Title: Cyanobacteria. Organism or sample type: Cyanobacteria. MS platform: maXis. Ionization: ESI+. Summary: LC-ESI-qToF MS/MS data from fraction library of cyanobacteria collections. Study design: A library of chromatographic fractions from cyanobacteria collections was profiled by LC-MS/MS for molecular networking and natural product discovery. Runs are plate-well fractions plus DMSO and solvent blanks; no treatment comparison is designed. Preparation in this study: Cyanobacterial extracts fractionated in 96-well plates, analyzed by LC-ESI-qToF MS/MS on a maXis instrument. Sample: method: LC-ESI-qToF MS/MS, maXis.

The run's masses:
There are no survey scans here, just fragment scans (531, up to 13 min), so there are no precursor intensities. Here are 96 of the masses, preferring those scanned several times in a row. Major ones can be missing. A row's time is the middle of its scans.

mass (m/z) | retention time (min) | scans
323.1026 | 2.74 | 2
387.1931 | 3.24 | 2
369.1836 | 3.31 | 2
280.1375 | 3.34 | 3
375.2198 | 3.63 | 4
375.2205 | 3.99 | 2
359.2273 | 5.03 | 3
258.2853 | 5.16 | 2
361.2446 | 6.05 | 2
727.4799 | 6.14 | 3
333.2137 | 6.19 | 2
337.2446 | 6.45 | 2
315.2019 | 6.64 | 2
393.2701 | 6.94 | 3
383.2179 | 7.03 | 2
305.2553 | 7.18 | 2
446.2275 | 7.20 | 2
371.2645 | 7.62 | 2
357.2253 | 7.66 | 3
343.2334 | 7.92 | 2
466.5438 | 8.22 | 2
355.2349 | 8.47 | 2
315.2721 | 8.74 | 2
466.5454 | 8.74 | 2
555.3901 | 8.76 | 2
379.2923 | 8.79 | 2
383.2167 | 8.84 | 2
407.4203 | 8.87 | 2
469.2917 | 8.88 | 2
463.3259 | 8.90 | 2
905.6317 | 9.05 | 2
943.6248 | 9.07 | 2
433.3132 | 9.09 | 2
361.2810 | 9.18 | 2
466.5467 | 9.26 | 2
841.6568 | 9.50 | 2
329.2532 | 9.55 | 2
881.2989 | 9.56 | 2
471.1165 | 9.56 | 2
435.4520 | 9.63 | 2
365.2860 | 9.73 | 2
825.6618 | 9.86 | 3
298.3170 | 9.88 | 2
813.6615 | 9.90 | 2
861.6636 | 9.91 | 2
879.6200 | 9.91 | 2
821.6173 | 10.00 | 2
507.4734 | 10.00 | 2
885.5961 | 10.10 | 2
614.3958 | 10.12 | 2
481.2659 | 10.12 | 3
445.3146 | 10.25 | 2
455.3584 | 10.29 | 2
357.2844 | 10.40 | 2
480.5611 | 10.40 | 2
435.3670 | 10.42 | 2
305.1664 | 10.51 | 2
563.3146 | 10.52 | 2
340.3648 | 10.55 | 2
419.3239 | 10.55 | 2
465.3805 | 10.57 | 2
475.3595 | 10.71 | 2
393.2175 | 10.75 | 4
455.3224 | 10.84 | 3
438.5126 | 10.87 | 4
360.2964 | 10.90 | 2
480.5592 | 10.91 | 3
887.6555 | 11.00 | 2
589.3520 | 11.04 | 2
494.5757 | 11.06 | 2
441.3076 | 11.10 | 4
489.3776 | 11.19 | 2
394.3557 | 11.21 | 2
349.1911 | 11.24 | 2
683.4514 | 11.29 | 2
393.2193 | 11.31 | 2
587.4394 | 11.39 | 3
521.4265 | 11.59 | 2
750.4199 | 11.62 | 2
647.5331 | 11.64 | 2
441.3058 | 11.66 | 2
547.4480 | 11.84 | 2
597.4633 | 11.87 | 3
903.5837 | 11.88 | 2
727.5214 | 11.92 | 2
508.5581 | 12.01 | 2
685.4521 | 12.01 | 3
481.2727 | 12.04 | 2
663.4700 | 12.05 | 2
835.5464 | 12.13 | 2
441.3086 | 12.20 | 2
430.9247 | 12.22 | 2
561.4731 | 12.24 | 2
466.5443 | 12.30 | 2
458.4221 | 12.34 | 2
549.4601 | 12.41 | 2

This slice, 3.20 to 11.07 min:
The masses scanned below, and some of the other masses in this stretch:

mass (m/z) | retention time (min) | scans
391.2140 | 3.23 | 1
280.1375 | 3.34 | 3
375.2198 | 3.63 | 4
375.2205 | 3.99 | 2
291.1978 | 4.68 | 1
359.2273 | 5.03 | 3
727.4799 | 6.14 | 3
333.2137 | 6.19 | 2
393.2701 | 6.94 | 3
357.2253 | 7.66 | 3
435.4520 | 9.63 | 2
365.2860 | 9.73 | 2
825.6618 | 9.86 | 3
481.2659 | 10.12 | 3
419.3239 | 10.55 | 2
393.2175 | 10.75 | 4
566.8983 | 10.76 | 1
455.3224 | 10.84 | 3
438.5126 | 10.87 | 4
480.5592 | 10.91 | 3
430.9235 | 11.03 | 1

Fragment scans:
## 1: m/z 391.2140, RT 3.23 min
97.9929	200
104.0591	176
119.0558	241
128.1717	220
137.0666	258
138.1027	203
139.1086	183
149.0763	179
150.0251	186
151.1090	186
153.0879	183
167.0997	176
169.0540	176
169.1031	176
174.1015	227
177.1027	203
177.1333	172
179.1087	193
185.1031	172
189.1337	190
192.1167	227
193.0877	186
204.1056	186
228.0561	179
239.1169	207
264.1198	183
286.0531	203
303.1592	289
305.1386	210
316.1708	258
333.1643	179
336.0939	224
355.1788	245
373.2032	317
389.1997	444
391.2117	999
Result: Ion formula probably C22H31O6+. This scan alone may not settle the call. Some main peaks are unassigned, so the spectrum may be mixed.

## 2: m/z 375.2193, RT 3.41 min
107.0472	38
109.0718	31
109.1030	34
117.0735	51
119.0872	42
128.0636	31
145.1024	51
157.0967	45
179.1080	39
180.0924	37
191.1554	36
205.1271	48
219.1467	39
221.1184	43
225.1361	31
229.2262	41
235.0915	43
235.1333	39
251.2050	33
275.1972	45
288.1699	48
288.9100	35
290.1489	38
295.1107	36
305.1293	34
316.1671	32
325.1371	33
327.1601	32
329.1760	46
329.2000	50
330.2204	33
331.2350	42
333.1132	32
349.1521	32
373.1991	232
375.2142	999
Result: Ion formula probably C22H31O5+. This scan alone may not settle the call.

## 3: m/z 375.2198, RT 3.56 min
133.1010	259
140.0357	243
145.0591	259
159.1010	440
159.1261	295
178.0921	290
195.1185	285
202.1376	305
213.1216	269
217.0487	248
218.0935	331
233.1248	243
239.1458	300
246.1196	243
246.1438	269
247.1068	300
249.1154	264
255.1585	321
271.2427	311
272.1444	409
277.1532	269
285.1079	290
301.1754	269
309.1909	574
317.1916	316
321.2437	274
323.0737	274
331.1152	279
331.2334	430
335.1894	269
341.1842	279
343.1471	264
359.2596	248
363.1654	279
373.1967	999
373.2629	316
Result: Ion formula probably C22H31O5+. This scan alone may not settle the call. Some main peaks are unassigned, so the spectrum may be mixed.

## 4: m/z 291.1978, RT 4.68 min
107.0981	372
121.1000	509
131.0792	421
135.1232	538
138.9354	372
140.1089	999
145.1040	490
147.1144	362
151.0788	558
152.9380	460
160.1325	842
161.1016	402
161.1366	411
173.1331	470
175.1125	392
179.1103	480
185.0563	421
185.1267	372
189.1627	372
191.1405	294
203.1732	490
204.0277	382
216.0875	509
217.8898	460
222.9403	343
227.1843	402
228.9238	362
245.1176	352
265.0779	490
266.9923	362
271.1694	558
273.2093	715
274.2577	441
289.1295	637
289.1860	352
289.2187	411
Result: Ion formula probably C18H27O3+. This scan alone may not settle the call.

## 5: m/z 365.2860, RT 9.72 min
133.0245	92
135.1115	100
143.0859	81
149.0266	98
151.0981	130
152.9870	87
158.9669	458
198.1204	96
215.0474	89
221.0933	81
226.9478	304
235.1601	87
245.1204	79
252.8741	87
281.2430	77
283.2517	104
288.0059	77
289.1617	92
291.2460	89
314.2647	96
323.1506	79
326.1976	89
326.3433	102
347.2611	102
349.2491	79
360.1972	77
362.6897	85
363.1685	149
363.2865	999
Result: Ion formula probably C24H38NaO+. Another ion of the same compound would help confirm this.

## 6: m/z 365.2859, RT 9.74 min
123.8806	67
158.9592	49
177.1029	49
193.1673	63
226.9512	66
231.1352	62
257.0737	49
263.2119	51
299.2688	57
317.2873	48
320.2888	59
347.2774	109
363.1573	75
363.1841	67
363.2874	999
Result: Ion formula probably C24H38NaO+. Another ion of the same compound would help confirm this.

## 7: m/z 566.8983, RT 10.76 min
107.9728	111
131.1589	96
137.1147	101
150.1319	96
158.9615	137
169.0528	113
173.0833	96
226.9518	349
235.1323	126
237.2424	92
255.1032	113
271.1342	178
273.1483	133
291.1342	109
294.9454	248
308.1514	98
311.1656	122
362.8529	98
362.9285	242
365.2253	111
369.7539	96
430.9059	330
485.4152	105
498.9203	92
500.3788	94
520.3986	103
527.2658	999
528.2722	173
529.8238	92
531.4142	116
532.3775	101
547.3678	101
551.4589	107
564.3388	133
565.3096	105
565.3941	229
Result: Reads as inorganic or metal-containing ion. This scan alone may not settle the call.

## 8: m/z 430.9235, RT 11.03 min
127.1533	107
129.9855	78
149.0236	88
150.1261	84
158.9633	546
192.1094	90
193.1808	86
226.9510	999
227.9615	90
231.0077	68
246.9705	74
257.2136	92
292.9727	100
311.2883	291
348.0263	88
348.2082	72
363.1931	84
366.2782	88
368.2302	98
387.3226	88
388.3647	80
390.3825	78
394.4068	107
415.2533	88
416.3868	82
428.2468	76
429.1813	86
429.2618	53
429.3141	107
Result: Reads as inorganic or metal-containing ion. This scan alone may not settle the call.

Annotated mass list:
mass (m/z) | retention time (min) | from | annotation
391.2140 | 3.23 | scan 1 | tentatively C22H31O6+ (the spectrum may be mixed)
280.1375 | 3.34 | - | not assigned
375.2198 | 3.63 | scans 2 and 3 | tentatively C22H31O5+
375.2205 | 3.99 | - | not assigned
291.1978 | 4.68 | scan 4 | tentatively C18H27O3+
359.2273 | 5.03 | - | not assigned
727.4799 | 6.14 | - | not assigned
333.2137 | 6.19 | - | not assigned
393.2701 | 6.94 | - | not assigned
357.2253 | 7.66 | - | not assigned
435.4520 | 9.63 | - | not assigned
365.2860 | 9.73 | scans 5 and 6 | tentatively C24H38NaO+
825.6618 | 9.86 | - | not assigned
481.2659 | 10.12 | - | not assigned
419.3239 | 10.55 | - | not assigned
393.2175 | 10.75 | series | probably a PEG-type polymer or detergent, one of a series with steps of C2H4O
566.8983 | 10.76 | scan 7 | probably an inorganic or metal-containing ion
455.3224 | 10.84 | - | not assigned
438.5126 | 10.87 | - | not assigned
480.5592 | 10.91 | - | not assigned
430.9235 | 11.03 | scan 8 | probably an inorganic or metal-containing ion